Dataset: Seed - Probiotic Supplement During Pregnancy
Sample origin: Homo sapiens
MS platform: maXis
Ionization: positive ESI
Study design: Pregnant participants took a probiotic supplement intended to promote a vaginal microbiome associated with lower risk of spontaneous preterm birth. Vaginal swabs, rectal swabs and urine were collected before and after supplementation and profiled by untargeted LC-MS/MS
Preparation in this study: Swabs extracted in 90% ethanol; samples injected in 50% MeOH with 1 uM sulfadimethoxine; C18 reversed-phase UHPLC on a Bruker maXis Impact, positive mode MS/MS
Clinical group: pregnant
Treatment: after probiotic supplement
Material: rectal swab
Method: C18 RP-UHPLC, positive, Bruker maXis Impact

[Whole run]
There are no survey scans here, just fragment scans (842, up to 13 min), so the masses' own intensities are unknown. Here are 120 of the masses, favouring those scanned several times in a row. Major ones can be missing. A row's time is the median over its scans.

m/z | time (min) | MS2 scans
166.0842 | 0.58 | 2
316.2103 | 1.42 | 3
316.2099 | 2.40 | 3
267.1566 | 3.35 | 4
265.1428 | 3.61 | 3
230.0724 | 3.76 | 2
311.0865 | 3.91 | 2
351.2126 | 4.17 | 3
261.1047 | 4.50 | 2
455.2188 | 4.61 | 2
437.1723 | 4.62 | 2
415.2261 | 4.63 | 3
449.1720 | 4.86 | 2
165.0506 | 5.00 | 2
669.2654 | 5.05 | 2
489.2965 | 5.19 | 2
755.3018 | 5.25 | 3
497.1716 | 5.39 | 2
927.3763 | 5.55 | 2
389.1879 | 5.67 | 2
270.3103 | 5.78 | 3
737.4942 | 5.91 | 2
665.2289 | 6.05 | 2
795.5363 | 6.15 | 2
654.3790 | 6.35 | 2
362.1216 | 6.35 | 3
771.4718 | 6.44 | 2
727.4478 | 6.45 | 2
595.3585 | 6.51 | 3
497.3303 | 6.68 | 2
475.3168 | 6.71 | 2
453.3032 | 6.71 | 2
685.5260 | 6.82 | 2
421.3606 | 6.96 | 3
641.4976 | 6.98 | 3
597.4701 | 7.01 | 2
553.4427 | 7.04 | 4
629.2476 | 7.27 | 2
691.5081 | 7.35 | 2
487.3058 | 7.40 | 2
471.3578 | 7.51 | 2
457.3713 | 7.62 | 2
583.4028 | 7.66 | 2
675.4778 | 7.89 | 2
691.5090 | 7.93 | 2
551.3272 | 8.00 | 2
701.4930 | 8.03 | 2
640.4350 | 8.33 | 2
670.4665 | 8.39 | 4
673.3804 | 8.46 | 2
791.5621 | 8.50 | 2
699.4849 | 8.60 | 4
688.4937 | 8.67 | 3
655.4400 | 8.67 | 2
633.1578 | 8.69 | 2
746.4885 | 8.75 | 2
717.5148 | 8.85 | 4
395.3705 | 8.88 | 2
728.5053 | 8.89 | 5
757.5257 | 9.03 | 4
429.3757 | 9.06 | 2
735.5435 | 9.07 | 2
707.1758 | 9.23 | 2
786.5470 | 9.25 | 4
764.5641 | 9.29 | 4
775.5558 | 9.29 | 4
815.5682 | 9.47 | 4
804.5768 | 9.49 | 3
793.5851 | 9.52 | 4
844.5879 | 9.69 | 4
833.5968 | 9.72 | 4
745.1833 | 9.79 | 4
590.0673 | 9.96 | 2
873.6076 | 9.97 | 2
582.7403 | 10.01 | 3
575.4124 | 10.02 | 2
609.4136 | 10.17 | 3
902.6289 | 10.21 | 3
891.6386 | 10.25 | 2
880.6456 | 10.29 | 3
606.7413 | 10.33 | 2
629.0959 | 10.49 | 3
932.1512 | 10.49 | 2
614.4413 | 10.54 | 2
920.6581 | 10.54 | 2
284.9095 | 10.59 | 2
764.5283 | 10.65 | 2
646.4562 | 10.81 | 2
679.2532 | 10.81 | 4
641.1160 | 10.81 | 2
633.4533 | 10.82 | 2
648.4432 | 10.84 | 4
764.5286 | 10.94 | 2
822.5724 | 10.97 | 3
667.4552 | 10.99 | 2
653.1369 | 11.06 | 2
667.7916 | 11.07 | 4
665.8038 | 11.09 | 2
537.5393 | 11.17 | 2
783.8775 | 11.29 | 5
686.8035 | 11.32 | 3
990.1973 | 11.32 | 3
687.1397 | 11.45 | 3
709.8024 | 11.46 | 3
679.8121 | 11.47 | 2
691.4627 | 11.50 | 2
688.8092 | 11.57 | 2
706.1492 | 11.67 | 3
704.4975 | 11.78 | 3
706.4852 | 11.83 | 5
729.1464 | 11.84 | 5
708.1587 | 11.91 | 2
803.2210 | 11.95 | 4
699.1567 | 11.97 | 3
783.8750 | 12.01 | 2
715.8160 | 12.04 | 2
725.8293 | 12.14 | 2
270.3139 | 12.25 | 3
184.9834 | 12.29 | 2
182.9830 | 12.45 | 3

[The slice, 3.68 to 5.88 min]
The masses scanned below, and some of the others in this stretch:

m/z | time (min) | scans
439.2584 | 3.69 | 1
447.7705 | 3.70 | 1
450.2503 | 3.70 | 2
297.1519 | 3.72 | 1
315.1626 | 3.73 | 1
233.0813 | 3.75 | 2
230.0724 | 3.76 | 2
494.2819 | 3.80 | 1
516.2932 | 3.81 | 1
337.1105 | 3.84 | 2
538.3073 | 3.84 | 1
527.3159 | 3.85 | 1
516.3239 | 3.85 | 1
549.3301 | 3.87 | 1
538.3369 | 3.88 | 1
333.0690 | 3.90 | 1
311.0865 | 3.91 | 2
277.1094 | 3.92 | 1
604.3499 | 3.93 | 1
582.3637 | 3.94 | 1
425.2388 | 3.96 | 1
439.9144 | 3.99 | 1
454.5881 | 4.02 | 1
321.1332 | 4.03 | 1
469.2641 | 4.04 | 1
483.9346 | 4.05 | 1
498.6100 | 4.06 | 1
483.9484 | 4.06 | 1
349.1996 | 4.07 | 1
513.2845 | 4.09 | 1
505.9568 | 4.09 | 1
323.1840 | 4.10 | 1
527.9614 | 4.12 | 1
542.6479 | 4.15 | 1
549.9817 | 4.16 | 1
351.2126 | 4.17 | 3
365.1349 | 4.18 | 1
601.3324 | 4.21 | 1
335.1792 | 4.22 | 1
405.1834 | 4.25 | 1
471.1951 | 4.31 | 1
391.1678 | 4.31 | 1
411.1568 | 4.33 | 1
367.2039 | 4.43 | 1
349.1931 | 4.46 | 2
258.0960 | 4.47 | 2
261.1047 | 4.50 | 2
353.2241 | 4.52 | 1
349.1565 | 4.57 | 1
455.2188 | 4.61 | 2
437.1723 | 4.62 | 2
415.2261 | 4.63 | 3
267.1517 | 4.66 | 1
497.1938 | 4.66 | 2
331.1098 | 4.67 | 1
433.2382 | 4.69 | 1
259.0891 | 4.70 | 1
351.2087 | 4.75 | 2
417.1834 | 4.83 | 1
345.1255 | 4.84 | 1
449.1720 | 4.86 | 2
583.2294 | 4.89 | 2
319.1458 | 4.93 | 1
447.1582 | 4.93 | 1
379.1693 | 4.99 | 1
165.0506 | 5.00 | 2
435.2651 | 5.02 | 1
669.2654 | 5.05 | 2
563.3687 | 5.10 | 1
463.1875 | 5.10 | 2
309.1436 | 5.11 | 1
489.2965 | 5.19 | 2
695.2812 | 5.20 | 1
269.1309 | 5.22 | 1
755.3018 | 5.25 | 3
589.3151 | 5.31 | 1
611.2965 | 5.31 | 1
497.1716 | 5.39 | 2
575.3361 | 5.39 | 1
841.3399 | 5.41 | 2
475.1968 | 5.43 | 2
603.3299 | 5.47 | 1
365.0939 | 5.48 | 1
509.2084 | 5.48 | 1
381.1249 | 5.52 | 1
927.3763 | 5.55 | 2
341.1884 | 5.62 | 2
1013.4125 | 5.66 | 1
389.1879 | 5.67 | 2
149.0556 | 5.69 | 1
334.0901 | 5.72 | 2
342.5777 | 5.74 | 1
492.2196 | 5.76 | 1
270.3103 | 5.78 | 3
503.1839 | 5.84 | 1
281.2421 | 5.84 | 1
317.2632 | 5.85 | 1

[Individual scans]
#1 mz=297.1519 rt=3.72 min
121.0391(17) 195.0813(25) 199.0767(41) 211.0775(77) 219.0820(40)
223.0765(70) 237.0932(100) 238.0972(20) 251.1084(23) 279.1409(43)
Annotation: Likely metal adduct ion. Confidence 0.77.

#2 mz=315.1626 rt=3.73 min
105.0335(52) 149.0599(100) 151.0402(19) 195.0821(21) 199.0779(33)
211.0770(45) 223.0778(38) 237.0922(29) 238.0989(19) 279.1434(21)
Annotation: Likely formula C19H22O4 ([M+H]+, ion C19H23O4+). This scan alone may not settle the call. Confidence 0.80.
Peaks: 237.0922 = C16H13O2+; 211.0770 = C14H11O2+; 199.0779 = C13H11O2+; 195.0821 = C14H11O+; 151.0402 = C8H7O3+; 149.0599 = C9H9O2+; 105.0335 = C7H5O+

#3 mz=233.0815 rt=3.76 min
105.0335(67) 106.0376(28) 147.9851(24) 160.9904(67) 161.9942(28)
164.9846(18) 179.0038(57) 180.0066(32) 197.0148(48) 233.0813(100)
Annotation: Likely 2-(2-Hydroxyethoxy)ethyl benzoate, O=C(OCCOCCO)c1ccccc1 (C11H14O4, [M+Na]+). Much of the strong signal is not assigned to this ion.

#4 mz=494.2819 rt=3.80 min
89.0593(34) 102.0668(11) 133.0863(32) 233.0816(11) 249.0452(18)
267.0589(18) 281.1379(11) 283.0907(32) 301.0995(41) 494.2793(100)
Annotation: By mass alone: 89.0593 C4H9O2+.

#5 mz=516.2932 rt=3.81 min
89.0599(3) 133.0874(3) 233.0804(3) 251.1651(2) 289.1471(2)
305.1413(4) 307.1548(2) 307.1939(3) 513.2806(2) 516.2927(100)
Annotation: Candidate ion formulas, none certain: C27H43NNaO7+ 0.08. By mass alone: 89.0599 C4H9O2+.

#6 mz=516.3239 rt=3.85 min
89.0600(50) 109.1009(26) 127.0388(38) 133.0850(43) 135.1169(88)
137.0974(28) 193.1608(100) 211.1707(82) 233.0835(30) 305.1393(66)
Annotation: By mass alone: 89.0600 C4H9O2+.

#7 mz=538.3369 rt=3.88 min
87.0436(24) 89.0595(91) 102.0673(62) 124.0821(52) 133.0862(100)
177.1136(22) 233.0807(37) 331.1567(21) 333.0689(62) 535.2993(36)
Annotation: By mass alone: 89.0595 C4H9O2+, 87.0436 C4H7O2+.

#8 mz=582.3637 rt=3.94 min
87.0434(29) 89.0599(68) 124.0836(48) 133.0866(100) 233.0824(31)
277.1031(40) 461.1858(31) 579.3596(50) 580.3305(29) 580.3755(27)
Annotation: By mass alone: 89.0599 C4H9O2+, 87.0434 C4H7O2+.

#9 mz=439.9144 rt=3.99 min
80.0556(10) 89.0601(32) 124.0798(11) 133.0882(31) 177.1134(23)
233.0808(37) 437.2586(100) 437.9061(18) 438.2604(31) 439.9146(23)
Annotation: By mass alone: 89.0601 C4H9O2+.

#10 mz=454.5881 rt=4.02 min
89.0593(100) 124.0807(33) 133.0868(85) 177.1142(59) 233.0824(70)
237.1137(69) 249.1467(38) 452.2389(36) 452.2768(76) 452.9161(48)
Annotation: By mass alone: 89.0593 C4H9O2+.

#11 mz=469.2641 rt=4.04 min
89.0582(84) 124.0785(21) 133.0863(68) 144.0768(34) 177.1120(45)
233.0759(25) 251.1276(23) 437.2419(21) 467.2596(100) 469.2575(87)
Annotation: By mass alone: 89.0582 C4H9O2+.

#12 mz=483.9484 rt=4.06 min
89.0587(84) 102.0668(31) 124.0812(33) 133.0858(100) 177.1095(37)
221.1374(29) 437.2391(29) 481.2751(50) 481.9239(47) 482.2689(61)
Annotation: By mass alone: 89.0587 C4H9O2+.

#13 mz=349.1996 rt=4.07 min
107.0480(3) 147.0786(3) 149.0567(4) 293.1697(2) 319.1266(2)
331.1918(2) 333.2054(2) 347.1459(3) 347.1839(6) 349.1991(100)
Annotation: Tentative composition C18H30NaO5+. This ion alone may not settle the call. Confidence 0.68.
Peaks: 349.1991 = C18H30NaO5+ precursor; 331.1918 = C18H28NaO4+; 293.1697 = C15H26NaO4+; 149.0567 = C7H10NaO2+; 147.0786 = C8H12NaO+

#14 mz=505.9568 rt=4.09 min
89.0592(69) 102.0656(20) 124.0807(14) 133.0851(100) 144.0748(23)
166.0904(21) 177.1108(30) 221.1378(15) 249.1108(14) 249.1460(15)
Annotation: By mass alone: 89.0592 C4H9O2+.

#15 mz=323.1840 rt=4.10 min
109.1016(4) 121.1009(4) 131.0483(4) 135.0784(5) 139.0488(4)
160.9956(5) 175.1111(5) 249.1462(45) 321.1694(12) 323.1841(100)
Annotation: Tentative composition C16H28NaO5+. This scan alone may not settle the call. Confidence 0.75.
Peaks: 323.1841 = C16H28NaO5+ precursor; 135.0784 = C7H12NaO+; 121.1009 = C9H13+; 109.1016 = C8H13+

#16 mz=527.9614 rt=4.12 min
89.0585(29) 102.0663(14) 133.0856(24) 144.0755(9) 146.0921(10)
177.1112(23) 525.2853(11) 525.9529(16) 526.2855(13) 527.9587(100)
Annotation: By mass alone: 89.0585 C4H9O2+.

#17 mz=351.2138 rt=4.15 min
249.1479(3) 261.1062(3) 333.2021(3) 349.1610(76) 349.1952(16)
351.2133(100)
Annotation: Tentative composition C18H32NaO5+.

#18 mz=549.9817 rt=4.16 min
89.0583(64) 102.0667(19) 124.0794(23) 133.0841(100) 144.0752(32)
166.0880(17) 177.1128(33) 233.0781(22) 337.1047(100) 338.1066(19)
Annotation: By mass alone: 144.0752 C5H10N3O2+, 89.0583 C4H9O2+.

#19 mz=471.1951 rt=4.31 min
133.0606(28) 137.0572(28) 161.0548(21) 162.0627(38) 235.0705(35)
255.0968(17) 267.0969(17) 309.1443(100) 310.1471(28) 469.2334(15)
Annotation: Candidate ion formulas, none certain: C25H31N2O5S+ 0.10. Mass differences fit C6H10O5 to 309.1443.

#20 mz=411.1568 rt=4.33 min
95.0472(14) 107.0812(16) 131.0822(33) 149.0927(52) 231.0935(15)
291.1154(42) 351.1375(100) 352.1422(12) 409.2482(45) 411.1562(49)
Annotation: Mass differences fit C2H4O2 to 351.1375, C6H12O6 to 231.0935.

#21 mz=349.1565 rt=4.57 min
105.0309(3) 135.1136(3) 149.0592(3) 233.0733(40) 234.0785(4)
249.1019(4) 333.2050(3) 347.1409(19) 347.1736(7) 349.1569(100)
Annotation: Candidate ion formulas, none certain: C21H21N2O3+ 0.25.

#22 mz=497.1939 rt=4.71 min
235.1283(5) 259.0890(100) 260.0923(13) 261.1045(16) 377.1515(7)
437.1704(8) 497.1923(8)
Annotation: Candidate ion formulas, none certain: C26H29N2O8+ 0.12.

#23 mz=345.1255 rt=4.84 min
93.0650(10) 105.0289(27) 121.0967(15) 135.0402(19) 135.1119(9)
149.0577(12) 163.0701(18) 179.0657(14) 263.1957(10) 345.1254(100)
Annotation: Candidate ion formulas, none certain: C12H22N2NaO8+ 0.12.

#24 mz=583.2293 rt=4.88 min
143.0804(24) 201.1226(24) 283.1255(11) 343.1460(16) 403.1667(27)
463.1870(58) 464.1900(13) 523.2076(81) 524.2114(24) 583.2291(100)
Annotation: Candidate ion formulas, none certain: C30H35N2O10+ 0.09. Mass differences fit C2H4O2 to 523.2076, C6H12O6 to 403.1667.

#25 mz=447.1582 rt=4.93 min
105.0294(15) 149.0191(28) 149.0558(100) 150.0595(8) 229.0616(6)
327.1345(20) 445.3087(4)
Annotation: Candidate ion formulas, none certain: C22H27N2O6S+ 0.09.

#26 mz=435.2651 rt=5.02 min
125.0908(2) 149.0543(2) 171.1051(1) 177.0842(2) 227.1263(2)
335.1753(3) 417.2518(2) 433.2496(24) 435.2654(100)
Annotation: Tentative composition C27H35N2O3+.

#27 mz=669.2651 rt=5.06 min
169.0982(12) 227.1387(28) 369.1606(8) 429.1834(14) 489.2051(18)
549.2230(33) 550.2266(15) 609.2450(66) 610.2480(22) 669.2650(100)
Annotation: Mass differences fit C2H4O2 to 609.2450, C6H12O6 to 489.2051.

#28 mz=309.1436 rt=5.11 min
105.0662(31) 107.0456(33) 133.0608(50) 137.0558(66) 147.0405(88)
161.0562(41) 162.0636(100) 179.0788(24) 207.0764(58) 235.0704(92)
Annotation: Probably not a sample metabolite as such: calcium adduct ion, CaC12H29O4S+. Confidence 0.55.

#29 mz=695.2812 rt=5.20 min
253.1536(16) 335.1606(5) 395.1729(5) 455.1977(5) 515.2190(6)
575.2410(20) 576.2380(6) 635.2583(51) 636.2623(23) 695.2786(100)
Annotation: Mass differences fit C2H4O2 to 635.2583, C6H12O6 to 515.2190.

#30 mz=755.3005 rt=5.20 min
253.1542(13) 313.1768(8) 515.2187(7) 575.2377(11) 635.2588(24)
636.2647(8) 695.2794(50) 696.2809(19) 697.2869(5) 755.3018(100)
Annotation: Mass differences fit C2H4O2 to 695.2794, C6H12O6 to 575.2377.

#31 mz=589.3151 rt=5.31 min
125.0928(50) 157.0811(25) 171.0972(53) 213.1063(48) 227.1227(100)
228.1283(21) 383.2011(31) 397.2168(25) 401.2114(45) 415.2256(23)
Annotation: Unknown.

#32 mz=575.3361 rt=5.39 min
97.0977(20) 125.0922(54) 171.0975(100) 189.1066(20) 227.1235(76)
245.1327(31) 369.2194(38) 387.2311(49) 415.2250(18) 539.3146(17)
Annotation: Mass differences fit 2 H2O to 539.3146.

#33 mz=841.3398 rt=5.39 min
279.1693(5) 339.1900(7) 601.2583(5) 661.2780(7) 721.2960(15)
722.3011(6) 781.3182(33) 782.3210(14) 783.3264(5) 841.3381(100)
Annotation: Mass differences fit C2H4O2 to 781.3182, C6H12O6 to 661.2780.

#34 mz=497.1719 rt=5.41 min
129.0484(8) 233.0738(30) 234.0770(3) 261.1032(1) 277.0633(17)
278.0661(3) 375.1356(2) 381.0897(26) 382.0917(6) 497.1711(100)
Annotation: Tentative composition C23H29O12+. This spectrum alone may not be enough to confirm it.

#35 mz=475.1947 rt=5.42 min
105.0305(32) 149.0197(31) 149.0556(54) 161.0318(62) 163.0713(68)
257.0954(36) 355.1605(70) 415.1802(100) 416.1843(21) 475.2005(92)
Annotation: Tentative composition C25H31O9+. This ion alone may not settle the call. Much of the strong signal is not assigned to this ion.

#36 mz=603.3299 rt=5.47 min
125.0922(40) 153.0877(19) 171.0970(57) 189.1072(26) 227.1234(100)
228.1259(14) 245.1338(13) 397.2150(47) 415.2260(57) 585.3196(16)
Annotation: Mass differences fit H2O to 585.3196.

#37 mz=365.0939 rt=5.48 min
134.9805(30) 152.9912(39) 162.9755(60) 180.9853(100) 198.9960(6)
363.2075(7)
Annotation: Candidate ion formulas, none certain: C14H18N2NaO8+ 0.11.

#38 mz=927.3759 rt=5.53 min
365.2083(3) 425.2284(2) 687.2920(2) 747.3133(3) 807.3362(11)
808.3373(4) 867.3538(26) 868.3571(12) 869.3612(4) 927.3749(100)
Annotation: Mass differences fit C2H4O2 to 867.3538, C6H12O6 to 747.3133.

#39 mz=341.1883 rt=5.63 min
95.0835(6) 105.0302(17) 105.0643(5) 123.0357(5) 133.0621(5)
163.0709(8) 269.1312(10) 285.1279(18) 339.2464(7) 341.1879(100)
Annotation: Mass differences fit C4H8 to 285.1279. By mass alone: 105.0643 C3H9N2O2+.

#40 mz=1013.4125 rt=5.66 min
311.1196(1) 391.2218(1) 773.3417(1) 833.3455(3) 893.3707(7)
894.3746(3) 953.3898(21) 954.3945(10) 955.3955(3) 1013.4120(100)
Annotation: Mass differences fit C2H4O2 to 953.3898, C6H12O6 to 833.3455.

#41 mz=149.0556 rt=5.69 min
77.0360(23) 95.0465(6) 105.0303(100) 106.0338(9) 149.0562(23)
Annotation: Candidate ion formulas, none certain: C4H9N2O4+ 0.64. If right, neutral C4H8N2O4, [M+H]+.

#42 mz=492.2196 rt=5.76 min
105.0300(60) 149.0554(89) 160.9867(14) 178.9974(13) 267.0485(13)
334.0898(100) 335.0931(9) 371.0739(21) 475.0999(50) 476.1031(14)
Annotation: Tentative composition C25H34NO9+. This ion alone may not settle the call. Much of the strong signal is not assigned to this ion.

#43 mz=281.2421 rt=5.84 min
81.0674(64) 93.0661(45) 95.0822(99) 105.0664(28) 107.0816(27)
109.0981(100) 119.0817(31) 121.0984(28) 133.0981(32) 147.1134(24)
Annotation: Unassigned.

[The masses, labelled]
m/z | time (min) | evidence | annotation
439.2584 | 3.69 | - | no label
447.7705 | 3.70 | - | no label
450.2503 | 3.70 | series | likely a PEG-type polymer or detergent, one of a series 44.026 Da apart in neutral mass
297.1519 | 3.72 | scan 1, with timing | probably [M+H-H2O]+ of the molecule that gives 315.1626 (C19H22O4)
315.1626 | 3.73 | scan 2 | probably C19H22O4 [M+H]+
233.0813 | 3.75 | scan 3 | likely 2-(2-Hydroxyethoxy)ethyl benzoate, C11H14O4 [M+Na]+ (the spectrum may be mixed), usually a lab contaminant
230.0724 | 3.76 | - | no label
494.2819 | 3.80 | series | likely a PEG-type polymer or detergent, one of a series 44.026 Da apart in neutral mass
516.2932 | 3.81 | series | likely a PEG-type polymer or detergent, one of a series 44.026 Da apart in neutral mass
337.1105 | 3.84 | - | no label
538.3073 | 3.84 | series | likely a PEG-type polymer or detergent, one of a series 44.026 Da apart in neutral mass
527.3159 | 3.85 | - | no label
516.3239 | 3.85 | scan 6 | no label
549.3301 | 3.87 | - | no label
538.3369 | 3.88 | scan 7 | no label
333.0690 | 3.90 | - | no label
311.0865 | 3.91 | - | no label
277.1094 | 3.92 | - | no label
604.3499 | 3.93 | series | likely a PEG-type polymer or detergent, one of a series 44.026 Da apart in neutral mass
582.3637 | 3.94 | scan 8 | no label
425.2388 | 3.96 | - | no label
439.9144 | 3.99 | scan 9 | no label
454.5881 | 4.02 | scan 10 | no label
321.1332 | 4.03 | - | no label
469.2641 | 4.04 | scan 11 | no label
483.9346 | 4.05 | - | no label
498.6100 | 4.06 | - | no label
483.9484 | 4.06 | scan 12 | no label
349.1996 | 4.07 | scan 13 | tentatively C18H30NaO5+
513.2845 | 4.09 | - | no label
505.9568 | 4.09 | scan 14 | no label
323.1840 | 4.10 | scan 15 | tentatively C16H28NaO5+
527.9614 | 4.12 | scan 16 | no label
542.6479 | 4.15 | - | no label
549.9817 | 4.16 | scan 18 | no label
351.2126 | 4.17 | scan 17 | tentatively C18H32NaO5+
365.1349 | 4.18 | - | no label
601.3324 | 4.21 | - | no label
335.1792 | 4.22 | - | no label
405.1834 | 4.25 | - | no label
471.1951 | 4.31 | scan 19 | no label
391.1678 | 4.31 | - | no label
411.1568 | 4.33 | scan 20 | no label
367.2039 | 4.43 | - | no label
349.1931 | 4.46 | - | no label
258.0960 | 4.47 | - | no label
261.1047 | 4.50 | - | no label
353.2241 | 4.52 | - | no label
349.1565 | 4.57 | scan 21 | no label
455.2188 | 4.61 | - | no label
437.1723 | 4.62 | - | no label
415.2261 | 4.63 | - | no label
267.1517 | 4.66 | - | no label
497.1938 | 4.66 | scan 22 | no label
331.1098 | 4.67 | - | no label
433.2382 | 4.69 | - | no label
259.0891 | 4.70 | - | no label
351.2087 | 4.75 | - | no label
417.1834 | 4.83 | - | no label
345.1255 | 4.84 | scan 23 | no label
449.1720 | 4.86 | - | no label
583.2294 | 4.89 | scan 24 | no label
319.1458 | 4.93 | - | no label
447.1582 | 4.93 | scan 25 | no label
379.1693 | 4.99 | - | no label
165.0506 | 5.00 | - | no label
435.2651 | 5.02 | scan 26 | tentatively C27H35N2O3+
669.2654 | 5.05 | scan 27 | no label
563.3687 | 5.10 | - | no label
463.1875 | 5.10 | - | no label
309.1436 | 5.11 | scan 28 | probably a calcium adduct ion
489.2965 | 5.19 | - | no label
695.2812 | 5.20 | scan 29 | no label
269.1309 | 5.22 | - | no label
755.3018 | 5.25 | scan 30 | no label
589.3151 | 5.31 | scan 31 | no label
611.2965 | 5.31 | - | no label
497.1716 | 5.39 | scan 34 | tentatively C23H29O12+
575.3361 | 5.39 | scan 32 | no label
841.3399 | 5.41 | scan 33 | no label
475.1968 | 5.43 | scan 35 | tentatively C25H31O9+ (the spectrum may be mixed)
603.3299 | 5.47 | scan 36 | no label
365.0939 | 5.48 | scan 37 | no label
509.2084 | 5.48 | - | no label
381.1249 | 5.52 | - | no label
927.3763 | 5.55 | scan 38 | no label
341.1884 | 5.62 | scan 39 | no label
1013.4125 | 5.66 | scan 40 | no label
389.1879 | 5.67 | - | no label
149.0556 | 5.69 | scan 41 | no label
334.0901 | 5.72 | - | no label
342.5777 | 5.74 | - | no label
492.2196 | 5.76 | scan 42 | tentatively C25H34NO9+ (the spectrum may be mixed)
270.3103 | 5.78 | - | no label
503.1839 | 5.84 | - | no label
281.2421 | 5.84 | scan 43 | no label
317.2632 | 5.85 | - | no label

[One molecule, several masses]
- At 3.73 min, 2 masses probably come from one molecule, C19H22O4: 315.1626 [M+H]+ and 297.1519 [M+H-H2O]+.